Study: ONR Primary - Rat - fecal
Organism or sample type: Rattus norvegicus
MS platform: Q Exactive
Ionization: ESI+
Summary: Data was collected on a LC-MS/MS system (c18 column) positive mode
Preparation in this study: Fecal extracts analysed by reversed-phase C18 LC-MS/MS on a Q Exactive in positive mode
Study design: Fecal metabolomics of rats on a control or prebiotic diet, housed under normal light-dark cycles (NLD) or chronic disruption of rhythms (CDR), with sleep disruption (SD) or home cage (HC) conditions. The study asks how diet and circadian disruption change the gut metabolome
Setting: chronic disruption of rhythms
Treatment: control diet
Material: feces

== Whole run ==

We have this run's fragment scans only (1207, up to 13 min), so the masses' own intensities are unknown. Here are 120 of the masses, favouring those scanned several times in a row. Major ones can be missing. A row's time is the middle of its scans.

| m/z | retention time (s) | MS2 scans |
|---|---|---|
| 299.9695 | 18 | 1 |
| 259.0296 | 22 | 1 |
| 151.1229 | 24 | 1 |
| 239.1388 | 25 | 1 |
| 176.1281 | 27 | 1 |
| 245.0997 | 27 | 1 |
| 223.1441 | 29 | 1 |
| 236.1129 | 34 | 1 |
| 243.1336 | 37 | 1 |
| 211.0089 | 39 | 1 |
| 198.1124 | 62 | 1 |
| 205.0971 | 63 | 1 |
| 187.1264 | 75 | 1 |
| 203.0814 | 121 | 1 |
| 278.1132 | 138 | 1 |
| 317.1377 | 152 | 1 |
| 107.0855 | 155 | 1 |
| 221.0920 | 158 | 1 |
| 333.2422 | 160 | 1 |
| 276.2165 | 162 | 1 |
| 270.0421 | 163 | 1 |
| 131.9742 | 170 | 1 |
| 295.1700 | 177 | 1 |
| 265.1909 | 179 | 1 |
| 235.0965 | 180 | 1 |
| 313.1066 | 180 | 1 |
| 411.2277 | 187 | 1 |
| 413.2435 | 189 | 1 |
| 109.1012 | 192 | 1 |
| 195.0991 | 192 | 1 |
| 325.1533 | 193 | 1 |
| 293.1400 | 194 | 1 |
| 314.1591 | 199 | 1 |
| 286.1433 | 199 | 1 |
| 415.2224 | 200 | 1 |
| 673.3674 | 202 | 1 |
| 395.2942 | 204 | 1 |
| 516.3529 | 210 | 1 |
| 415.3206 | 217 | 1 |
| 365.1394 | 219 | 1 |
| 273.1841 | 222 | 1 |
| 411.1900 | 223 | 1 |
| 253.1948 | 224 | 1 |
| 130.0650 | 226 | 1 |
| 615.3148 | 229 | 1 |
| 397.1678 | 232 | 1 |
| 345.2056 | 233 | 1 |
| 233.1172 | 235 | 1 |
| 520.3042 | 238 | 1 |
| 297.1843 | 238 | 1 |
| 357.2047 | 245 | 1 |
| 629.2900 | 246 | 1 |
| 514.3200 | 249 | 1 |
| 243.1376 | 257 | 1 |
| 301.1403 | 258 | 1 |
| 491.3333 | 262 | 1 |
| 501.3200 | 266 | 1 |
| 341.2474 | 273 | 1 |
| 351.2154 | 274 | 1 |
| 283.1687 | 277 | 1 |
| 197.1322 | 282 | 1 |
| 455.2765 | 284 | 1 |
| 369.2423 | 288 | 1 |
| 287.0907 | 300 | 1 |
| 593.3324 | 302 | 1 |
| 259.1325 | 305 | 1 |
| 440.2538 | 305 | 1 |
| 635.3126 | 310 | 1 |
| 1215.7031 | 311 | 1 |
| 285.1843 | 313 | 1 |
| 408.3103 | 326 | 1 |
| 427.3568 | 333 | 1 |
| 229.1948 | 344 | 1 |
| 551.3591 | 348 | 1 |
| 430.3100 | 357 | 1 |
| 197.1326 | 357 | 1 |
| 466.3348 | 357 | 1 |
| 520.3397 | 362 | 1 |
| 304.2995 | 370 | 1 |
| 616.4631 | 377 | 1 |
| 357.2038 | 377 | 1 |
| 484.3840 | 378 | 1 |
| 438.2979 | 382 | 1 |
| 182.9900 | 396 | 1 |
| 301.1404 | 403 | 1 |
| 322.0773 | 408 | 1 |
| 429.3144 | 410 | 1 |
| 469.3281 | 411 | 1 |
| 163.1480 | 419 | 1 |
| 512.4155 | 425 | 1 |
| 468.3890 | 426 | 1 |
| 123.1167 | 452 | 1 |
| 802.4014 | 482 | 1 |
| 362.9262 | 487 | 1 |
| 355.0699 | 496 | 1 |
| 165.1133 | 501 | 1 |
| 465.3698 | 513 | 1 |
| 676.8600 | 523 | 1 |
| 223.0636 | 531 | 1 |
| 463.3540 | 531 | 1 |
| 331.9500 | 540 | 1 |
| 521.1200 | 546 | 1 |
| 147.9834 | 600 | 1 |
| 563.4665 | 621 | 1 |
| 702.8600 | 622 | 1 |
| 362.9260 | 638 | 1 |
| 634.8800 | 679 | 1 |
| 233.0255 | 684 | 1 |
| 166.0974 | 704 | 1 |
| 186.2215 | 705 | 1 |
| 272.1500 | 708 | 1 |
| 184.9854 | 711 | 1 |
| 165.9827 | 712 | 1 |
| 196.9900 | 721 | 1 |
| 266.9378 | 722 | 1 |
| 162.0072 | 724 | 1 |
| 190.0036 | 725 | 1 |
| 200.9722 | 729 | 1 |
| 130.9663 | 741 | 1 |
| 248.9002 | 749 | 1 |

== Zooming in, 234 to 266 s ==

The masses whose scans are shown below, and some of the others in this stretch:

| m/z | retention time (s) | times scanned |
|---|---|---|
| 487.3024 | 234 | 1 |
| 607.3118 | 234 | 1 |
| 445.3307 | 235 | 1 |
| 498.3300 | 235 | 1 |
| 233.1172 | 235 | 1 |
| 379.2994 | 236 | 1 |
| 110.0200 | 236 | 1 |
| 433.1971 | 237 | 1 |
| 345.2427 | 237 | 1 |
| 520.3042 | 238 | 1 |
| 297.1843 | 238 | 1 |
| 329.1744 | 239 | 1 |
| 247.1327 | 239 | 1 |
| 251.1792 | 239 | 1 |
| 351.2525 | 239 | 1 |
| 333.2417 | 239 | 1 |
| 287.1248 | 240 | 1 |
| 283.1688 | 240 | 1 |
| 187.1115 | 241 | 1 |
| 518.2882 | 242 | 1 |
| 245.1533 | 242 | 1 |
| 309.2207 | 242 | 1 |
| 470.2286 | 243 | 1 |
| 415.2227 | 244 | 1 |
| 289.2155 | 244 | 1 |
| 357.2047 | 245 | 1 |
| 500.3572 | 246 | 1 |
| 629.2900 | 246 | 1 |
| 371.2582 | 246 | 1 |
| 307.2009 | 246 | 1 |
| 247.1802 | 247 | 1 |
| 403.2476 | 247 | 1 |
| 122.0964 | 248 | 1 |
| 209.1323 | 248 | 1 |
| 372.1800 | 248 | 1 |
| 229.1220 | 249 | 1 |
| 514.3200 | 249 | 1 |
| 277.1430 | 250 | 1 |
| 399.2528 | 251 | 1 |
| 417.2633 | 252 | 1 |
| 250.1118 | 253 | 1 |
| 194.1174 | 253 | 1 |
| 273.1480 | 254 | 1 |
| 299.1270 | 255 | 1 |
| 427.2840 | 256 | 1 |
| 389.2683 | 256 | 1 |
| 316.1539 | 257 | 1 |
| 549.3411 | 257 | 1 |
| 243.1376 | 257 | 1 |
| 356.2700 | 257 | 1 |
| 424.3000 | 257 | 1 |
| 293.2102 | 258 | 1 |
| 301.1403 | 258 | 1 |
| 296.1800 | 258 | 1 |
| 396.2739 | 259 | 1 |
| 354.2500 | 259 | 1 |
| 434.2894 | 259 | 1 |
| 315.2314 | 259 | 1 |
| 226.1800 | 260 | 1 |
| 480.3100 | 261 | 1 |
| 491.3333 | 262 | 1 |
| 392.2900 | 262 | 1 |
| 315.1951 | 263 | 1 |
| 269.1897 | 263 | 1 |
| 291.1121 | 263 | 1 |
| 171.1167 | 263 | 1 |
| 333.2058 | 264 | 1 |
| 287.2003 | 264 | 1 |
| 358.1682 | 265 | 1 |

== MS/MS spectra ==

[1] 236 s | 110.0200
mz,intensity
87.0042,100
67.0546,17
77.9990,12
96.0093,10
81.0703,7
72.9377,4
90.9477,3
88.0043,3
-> Reads as inorganic or metal-containing ion. This scan alone may not settle the call.

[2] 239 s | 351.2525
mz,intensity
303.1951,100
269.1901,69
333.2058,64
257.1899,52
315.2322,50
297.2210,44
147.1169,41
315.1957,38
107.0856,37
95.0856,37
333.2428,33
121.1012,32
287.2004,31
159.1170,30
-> Tentative composition C21H35O4+.
Possible structures for C21H34O4 [M+H]+ (probability):
3alpha,20alpha,21-Trihydroxy-5beta-pregnane-11-one, CC12CC(=O)C3C(CCC4CC(O)CCC43C)C1CCC2C(O)CO, p=13%
Pregnanetriolone, CC(O)C1(O)CCC2C3CCC4CC(O)CCC4(C)C3C(=O)CC21C, p=6%
not listed, p=81%
Assigned peaks:
95.0856: C7H11+
107.0856: C8H11+
121.1012: C9H13+
147.1169: C11H15+
159.1170: C12H15+
257.1899: C18H25O+
269.1901: C19H25O+
287.2004: C19H27O2+
297.2210: C21H29O+
303.1951: C19H27O3+
315.2322: C21H31O2+
333.2428: C21H33O3+

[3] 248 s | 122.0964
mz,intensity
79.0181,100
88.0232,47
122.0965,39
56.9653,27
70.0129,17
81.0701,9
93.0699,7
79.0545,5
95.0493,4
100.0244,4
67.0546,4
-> The ion is C8H12N+. This scan alone may not settle the call. Some main peaks are unassigned, so the spectrum may be mixed.

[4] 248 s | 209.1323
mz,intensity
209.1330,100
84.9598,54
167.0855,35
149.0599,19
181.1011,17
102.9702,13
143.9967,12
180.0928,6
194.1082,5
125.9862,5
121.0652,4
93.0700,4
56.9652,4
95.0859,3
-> Likely calcium adduct ion: CaC10H21N2+.

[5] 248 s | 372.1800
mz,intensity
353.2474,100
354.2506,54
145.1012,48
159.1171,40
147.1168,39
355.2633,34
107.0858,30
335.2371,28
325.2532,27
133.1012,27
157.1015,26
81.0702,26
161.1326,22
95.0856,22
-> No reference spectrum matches. No formula scored well. Small ions: 161.1326 C12H17+, 159.1171 C12H15+, 157.1015 C12H13+, 147.1168 C11H15+, 145.1012 C11H13+, 133.1012 C10H13+, 107.0858 C8H11+, 95.0856 C7H11+, 81.0702 C6H9+.

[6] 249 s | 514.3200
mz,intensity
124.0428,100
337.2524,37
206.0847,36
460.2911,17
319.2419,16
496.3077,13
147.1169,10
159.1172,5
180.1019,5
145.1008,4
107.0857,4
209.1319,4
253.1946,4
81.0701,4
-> [M+H]+ of C27H47NO6S; a weak lead is CC(CCC(=O)NCCS(C)(=O)=O)C1CCC2C3C(O)CC4CC(O)CCC4(C)C3CC(O)C12C or something close to it. Likely class: Steroids and steroid derivatives.
Possible structures for C27H47NO6S [M+H]+ (probability):
CC(CCC(=O)NCCS(C)(=O)=O)C1CCC2C3C(O)CC4CC(O)CCC4(C)C3CC(O)C12C, p=25%
CC(CCC(=O)NCCS(C)(=O)=O)C1CCC2C3C(O)C(O)C4CC(O)CCC4(C)C3CCC12C (in silico), p=6%
not listed, p=69%
Assigned peaks:
107.0857: C8H11+
124.0428: C3H10NO2S+
145.1008: C11H13+
147.1169: C11H15+
159.1172: C12H15+
180.1019: C10H14NO2+
206.0847: C8H16NO3S+
319.2419: C24H31+
337.2524: C24H33O+
496.3077: C27H46NO5S+

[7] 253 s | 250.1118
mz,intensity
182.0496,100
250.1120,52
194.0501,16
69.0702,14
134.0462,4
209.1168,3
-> [M+H]+ of C11H15N5S; best candidate, uncertain: N-(3-methylbut-2-enyl)-2-methylsulfanyl-7H-purin-6-amine, CSc1nc(NCC=C(C)C)c2[nH]cnc2n1.
Possible structures for C11H15N5S [M+H]+ (probability):
N-(3-methylbut-2-enyl)-2-methylsulfanyl-7H-purin-6-amine, CSc1nc(NCC=C(C)C)c2[nH]cnc2n1, p=60%
not listed, p=40%
Assigned peaks:
69.0702: C5H9+
182.0496: C6H8N5S+
194.0501: C7H8N5S+
250.1120: precursor

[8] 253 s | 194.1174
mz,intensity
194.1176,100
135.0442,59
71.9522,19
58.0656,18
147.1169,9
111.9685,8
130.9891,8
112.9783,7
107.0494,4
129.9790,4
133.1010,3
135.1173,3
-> Likely formula C11H16NO2 ([M]+, ion C11H16NO2+).
Possible structures for C11H16NO2 [M]+ (probability):
(4-carboxyphenyl)methyl-trimethylazanium, C[N+](C)(C)Cc1ccc(C(=O)O)cc1, p=48%
(3-carboxyphenyl)methyl-trimethylazanium, C[N+](C)(C)Cc1cccc(C(=O)O)c1, p=3%
not listed, p=49%
Assigned peaks:
58.0656: C3H8N+
107.0494: C7H7O+
133.1010: C10H13+
135.0442: C8H7O2+
135.1173: C10H15+
194.1176: precursor

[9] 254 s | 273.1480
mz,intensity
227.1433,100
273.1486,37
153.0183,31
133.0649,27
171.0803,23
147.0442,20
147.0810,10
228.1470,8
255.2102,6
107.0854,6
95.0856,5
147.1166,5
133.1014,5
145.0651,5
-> Likely formula C17H20O3 ([M+H]+, ion C17H21O3+).
Possible structures for C17H20O3 [M+H]+ (probability):
CC1(C(=O)O)CCCC2(C)c3ccccc3C(=O)CC12, p=12%
CC12CCC3c4ccc(O)cc4CCC3C1COC2=O, p=11%
not listed, p=77%
Assigned peaks:
95.0856: C7H11+
107.0854: C8H11+
133.0649: C9H9O+
133.1014: C10H13+
145.0651: C10H9O+
147.0442: C9H7O2+
147.0810: C10H11O+
147.1166: C11H15+
171.0803: C12H11O+
227.1433: C16H19O+
273.1486: precursor

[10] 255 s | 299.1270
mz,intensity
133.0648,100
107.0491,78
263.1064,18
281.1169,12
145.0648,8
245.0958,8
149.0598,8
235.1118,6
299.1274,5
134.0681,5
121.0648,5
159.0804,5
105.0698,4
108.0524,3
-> Level 2: Enterolactone | C18H18O4 | [M+H]+ | O=C1OCC(Cc2cccc(O)c2)C1Cc1cccc(O)c1. Belongs to Lignans, neolignans and related compounds > Furanoid lignans.
Assigned peaks:
105.0698: C8H9+
107.0491: C7H7O+
121.0648: C8H9O+
133.0648: C9H9O+
145.0648: C10H9O+
149.0598: C9H9O2+
159.0804: C11H11O+
235.1118: C17H15O+
245.0958: C18H13O+
263.1064: C18H15O2+
281.1169: C18H17O3+
299.1274: precursor

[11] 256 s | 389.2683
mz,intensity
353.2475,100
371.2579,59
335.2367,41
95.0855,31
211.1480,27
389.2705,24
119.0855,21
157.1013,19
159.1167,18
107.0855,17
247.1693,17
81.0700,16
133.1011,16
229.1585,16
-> Likely formula C24H40O6 ([M+H-2H2O]+, ion C24H37O4+). Likely class: Steroids and steroid derivatives.
Possible structures (probability):
3beta,7alpha,12alpha-Trihydroxychol-5-en-24-oic Acid, CC(CCC(=O)O)C1CCC2C3C(O)C=C4CC(O)CCC4(C)C3CC(O)C12C as [M+H-H2O]+, p=11%
CC(CCC(=O)O)C1CCC2C3C(O)C(O)C4CC(O)CCC4(C)C3CC(O)C12C as [M+H-2H2O]+, p=5%
CC(CCC(=O)O)C1CCC2C3C(=O)C(O)C4CC(O)CCC4(C)C3CCC12C as [M+H-H2O]+, p=4%
not listed, p=80%
Assigned peaks:
81.0700: C6H9+
95.0855: C7H11+
107.0855: C8H11+
119.0855: C9H11+
133.1011: C10H13+
157.1013: C12H13+
159.1167: C12H15+
211.1480: C16H19+
229.1585: C16H21O+
247.1693: C16H23O2+
335.2367: C24H31O+
353.2475: C24H33O2+
371.2579: C24H35O3+
389.2705: precursor

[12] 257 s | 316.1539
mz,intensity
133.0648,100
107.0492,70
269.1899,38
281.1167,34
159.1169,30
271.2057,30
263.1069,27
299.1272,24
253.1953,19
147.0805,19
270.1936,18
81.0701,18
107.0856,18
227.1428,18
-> Comes out with scan 10, and together they fit one molecule, C18H18O4, as [M+H]+ there and [M+NH4]+ here. [M+NH4]+ of C18H18O4; best candidate, uncertain: Enterolactone, O=C1OCC(Cc2cccc(O)c2)C1Cc1cccc(O)c1.
Possible structures for C18H18O4 [M+NH4]+ (probability):
Enterolactone, O=C1OCC(Cc2cccc(O)c2)C1Cc1cccc(O)c1, p=52%
not listed, p=48%
Assigned peaks:
81.0701: C6H9+
107.0492: C7H7O+
107.0856: C8H11+
133.0648: C9H9O+
147.0805: C10H11O+
159.1169: C12H15+
227.1428: C16H19O+
263.1069: C18H15O2+
281.1167: C18H17O3+
299.1272: C18H19O4+

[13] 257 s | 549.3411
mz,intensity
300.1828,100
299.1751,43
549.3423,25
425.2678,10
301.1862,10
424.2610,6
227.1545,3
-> Tentative composition C32H45N4O4+. This scan alone may not settle the call.
Assigned peaks:
299.1751: C18H23N2O2+
300.1828: C18H24N2O2+•
549.3423: precursor

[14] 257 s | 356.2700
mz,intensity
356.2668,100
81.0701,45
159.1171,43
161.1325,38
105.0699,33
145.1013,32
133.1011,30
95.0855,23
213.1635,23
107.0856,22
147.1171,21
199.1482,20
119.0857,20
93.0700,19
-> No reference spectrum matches. Formula candidates: C22H34N3O+ 0.24. Small ions: 161.1325 C12H17+, 159.1171 C12H15+, 147.1171 C11H15+, 145.1013 C11H13+, 133.1011 C10H13+, 119.0857 C9H11+, 107.0856 C8H11+, 105.0699 C8H9+, 95.0855 C7H11+, 93.0700 C7H9+, 81.0701 C6H9+.

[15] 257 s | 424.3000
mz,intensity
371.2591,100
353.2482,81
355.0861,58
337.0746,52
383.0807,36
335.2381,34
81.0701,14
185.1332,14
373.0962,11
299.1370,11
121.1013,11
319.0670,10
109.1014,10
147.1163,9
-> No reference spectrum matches. No formula scored well. Small ions: 147.1163 C11H15+, 121.1013 C9H13+, 109.1014 C8H13+, 81.0701 C6H9+.

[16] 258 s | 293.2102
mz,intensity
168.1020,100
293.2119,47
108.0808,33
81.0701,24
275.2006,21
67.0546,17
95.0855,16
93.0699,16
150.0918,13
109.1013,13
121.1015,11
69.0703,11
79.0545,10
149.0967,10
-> The ion is C18H29O3+.

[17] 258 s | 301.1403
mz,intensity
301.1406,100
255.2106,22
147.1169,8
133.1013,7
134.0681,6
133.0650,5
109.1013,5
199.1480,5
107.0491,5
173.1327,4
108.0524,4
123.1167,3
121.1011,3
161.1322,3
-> Likely formula C16H22O4 ([M+Na]+, ion C16H22NaO4+).
Assigned peaks:
107.0491: C7H7O+
109.1013: C8H13+
121.1011: C9H13+
123.1167: C9H15+
133.0650: C9H9O+
133.1013: C10H13+
147.1169: C11H15+
161.1322: C12H17+
173.1327: C13H17+
199.1480: C15H19+
301.1406: precursor

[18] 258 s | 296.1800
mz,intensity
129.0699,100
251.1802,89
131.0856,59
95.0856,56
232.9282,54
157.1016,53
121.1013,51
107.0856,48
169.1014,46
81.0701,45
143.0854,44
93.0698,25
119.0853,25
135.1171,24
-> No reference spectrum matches. Formula candidates: C20H23FN+ 0.14. Small ions: 135.1171 C10H15+, 131.0856 C10H11+, 121.1013 C9H13+, 119.0853 C9H11+, 107.0856 C8H11+, 95.0856 C7H11+, 93.0698 C7H9+, 81.0701 C6H9+.

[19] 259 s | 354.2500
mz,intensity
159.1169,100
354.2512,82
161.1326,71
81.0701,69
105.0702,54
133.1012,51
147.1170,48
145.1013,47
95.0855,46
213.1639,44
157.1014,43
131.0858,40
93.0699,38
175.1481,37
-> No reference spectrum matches. No formula scored well. Small ions: 161.1326 C12H17+, 159.1169 C12H15+, 157.1014 C12H13+, 147.1170 C11H15+, 145.1013 C11H13+, 133.1012 C10H13+, 131.0858 C10H11+, 105.0702 C8H9+, 95.0855 C7H11+, 93.0699 C7H9+, 81.0701 C6H9+.

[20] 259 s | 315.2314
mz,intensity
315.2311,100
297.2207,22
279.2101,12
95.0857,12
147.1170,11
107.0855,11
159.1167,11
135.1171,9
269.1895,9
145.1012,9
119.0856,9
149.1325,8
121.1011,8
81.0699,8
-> The ion is C21H31O2+.
Possible structures for C21H32O3 [M+H-H2O]+ (probability):
Alfaxalone, CC(=O)C1CCC2C3CCC4CC(O)CCC4(C)C3C(=O)CC12C, p=48%
21-Hydroxypregnenolone, CC12CCC(O)CC1=CCC1C2CCC2(C)C(C(=O)CO)CCC12, p=12%
17alpha-hydroxypregnenolone, CC(=O)C1(O)CCC2C3CC=C4CC(O)CCC4(C)C3CCC21C, p=5%
CC12CCC3C(C(=O)CC4CCCCC43C)C1CCC2CC(=O)O, p=4%
CC12OCC34CCC5C(CCC6CC(O)CCC65C)C3(CCC14)O2, p=3%
not listed, p=28%
Assigned peaks:
81.0699: C6H9+
95.0857: C7H11+
107.0855: C8H11+
119.0856: C9H11+
121.1011: C9H13+
135.1171: C10H15+
145.1012: C11H13+
147.1170: C11H15+
149.1325: C11H17+
159.1167: C12H15+
269.1895: C19H25O+
279.2101: C21H27+
297.2207: C21H29O+
315.2311: precursor

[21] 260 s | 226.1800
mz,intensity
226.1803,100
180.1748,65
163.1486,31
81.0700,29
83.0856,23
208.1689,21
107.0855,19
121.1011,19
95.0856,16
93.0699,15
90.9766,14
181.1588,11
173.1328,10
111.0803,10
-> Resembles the [M+H-H2O]+ spectrum of FA 13:1;O2 (m/z 227.1642); the precursor differs by +HN -O. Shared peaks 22, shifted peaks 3. That gives C13H24NO2+. Most simply O replaced by NH (such as acid to amide), position undetermined. The formula is firmer than the structure.
Assigned peaks:
81.0700: C6H9+
83.0856: C6H11+
93.0699: C7H9+
95.0856: C7H11+
107.0855: C8H11+
111.0803: C7H11O+
121.1011: C9H13+
163.1486: C12H19+
180.1748: C12H22N+
181.1588: C12H21O+
226.1803: precursor

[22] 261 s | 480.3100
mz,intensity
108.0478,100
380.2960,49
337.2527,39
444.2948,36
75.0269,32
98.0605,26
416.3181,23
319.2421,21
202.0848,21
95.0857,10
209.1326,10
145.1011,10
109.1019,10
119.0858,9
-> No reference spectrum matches. No formula scored well. Small ions: 145.1011 C11H13+, 119.0858 C9H11+, 109.1019 C8H13+, 98.0605 C5H8NO+, 95.0857 C7H11+.

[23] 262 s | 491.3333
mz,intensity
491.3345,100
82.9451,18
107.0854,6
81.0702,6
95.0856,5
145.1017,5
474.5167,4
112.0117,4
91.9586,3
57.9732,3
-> Tentative composition C27H48NaO6+. This ion alone may not settle the call.

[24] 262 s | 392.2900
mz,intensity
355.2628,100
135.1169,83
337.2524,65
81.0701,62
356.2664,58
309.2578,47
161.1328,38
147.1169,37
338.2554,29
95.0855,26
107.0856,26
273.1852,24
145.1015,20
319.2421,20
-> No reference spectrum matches. Formula candidates: C22H38N3O3+ 0.89. If right, neutral C22H37N3O3, [M+H]+. Assuming C22H38N3O3+: fragments: 273.1852 C18H25O2+, 161.1328 C12H17+, 147.1169 C11H15+, 145.1015 C11H13+, 135.1169 C10H15+, 107.0856 C8H11+, 95.0855 C7H11+, 81.0701 C6H9+.

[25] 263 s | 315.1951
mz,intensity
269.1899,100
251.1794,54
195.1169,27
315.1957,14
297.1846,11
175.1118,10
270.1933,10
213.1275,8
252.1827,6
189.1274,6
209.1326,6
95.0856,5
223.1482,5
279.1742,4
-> The ion is C20H27O3+. Likely class: Prenol lipids.
Assigned peaks:
95.0856: C7H11+
175.1118: C12H15O+
189.1274: C13H17O+
195.1169: C15H15+
209.1326: C16H17+
213.1275: C15H17O+
223.1482: C17H19+
251.1794: C19H23+
269.1899: C19H25O+
279.1742: C20H23O+
297.1846: C20H25O2+
315.1957: precursor

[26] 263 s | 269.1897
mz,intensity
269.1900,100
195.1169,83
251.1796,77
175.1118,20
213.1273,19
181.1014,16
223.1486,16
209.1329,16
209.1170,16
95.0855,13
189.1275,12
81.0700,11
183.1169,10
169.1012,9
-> The ion is C19H25O+.
Assigned peaks:
81.0700: C6H9+
95.0855: C7H11+
169.1012: C13H13+
175.1118: C12H15O+
181.1014: C14H13+
183.1169: C14H15+
189.1275: C13H17O+
195.1169: C15H15+
209.1329: C16H17+
213.1273: C15H17O+
223.1486: C17H19+
251.1796: C19H23+
269.1900: precursor

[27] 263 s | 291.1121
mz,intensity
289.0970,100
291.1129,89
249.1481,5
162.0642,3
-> Tentative composition C18H15N2O2+. This scan alone may not settle the call.

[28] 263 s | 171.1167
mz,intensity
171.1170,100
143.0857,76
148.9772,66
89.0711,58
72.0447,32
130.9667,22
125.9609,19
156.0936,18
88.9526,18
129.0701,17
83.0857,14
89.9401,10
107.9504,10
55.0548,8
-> The ion is C13H15+. This scan alone may not settle the call.

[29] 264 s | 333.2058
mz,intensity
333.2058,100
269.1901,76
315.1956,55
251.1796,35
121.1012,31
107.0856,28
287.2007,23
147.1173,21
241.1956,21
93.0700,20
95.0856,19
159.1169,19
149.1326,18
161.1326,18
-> Likely formula C20H28O4 ([M+H]+, ion C20H29O4+).
Assigned peaks:
93.0700: C7H9+
95.0856: C7H11+
107.0856: C8H11+
121.1012: C9H13+
147.1173: C11H15+
149.1326: C11H17+
159.1169: C12H15+
161.1326: C12H17+
241.1956: C18H25+
251.1796: C19H23+
269.1901: C19H25O+
287.2007: C19H27O2+
315.1956: C20H27O3+
333.2058: precursor

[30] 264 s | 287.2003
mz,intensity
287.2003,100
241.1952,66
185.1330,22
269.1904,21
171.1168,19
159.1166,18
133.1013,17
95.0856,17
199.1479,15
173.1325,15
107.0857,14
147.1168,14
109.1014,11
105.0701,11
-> The ion is C19H27O2+.
Assigned peaks:
95.0856: C7H11+
105.0701: C8H9+
107.0857: C8H11+
109.1014: C8H13+
133.1013: C10H13+
147.1168: C11H15+
159.1166: C12H15+
171.1168: C13H15+
173.1325: C13H17+
185.1330: C14H17+
199.1479: C15H19+
241.1952: C18H25+
269.1904: C19H25O+
287.2003: precursor

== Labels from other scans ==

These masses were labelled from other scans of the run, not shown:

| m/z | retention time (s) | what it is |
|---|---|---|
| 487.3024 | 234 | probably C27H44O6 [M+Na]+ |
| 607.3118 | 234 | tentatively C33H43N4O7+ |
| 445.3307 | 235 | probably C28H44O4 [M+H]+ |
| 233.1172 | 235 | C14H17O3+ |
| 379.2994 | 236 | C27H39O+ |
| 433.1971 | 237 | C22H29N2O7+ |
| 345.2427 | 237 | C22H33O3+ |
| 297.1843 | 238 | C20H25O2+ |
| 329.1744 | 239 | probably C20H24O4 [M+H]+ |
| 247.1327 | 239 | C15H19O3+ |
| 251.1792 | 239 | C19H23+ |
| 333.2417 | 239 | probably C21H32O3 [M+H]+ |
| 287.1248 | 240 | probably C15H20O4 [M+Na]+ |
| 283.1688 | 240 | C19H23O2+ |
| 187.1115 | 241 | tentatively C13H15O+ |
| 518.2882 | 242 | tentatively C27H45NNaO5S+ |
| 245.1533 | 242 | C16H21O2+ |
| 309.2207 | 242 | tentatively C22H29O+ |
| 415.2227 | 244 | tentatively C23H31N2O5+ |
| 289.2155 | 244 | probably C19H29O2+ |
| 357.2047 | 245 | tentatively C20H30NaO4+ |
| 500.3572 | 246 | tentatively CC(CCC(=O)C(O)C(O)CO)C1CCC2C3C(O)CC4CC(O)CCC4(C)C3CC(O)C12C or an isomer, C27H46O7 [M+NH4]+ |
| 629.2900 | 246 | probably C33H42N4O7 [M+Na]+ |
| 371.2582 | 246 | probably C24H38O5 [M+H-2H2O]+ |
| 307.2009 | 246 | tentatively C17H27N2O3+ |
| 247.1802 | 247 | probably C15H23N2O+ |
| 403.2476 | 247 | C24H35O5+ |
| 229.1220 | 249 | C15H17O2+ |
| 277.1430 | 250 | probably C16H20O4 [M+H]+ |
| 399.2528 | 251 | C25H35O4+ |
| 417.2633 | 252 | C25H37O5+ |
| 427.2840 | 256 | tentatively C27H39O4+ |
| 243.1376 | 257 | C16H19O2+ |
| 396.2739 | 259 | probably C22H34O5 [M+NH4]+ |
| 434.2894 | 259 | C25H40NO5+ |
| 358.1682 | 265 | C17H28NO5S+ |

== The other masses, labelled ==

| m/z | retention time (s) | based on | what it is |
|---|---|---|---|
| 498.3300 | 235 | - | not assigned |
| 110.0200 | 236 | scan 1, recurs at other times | probably an inorganic or metal-containing ion (perhaps background, or a peak's tail) |
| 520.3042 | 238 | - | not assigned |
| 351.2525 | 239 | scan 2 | tentatively C21H35O4+ |
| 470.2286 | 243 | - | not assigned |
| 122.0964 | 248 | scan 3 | probably C8H12N+ (the spectrum may be mixed) |
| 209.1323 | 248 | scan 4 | probably a calcium adduct ion |
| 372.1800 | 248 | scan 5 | not assigned |
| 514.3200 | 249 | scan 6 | tentatively CC(CCC(=O)NCCS(C)(=O)=O)C1CCC2C3C(O)CC4CC(O)CCC4(C)C3CC(O)C12C or an isomer, C27H47NO6S [M+H]+ |
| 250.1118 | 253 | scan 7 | tentatively N-(3-methylbut-2-enyl)-2-methylsulfanyl-7H-purin-6-amine, C11H15N5S [M+H]+ |
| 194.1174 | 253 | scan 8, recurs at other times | probably C11H16NO2 [M]+ (perhaps background, or a peak's tail) |
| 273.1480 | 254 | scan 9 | probably C17H20O3 [M+H]+ |
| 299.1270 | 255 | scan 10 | putatively Enterolactone, C18H18O4 [M+H]+ |
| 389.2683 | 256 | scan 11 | probably C24H40O6 [M+H-2H2O]+ |
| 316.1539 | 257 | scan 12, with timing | probably [M+NH4]+ of the molecule that gives 299.1270 (putatively Enterolactone) |
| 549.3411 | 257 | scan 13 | tentatively C32H45N4O4+ |
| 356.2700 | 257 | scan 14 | not assigned |
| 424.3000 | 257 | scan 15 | not assigned |
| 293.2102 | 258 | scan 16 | probably C18H29O3+ |
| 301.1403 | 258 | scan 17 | probably C16H22O4 [M+Na]+ |
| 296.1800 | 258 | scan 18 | not assigned |
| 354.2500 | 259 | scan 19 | not assigned |
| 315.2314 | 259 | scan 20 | C21H31O2+ |
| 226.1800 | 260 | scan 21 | C13H24NO2+ |
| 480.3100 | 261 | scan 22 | not assigned |
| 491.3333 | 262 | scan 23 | tentatively C27H48NaO6+ |
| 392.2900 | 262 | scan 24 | not assigned |
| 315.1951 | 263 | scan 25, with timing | probably [M+H-H2O]+ of the molecule that gives 333.2058 (C20H28O4) |
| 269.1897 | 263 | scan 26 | C19H25O+ |
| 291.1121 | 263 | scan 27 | tentatively C18H15N2O2+ |
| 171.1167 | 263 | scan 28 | probably C13H15+ |
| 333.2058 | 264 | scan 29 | probably C20H28O4 [M+H]+ |
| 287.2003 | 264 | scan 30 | C19H27O2+ |

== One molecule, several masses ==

- At 255 s, 2 masses probably come from one molecule, putatively Enterolactone (C18H18O4): 299.1270 [M+H]+ and 316.1539 [M+NH4]+.
- At 264 s, 2 masses probably come from one molecule, C20H28O4: 333.2058 [M+H]+ and 315.1951 [M+H-H2O]+.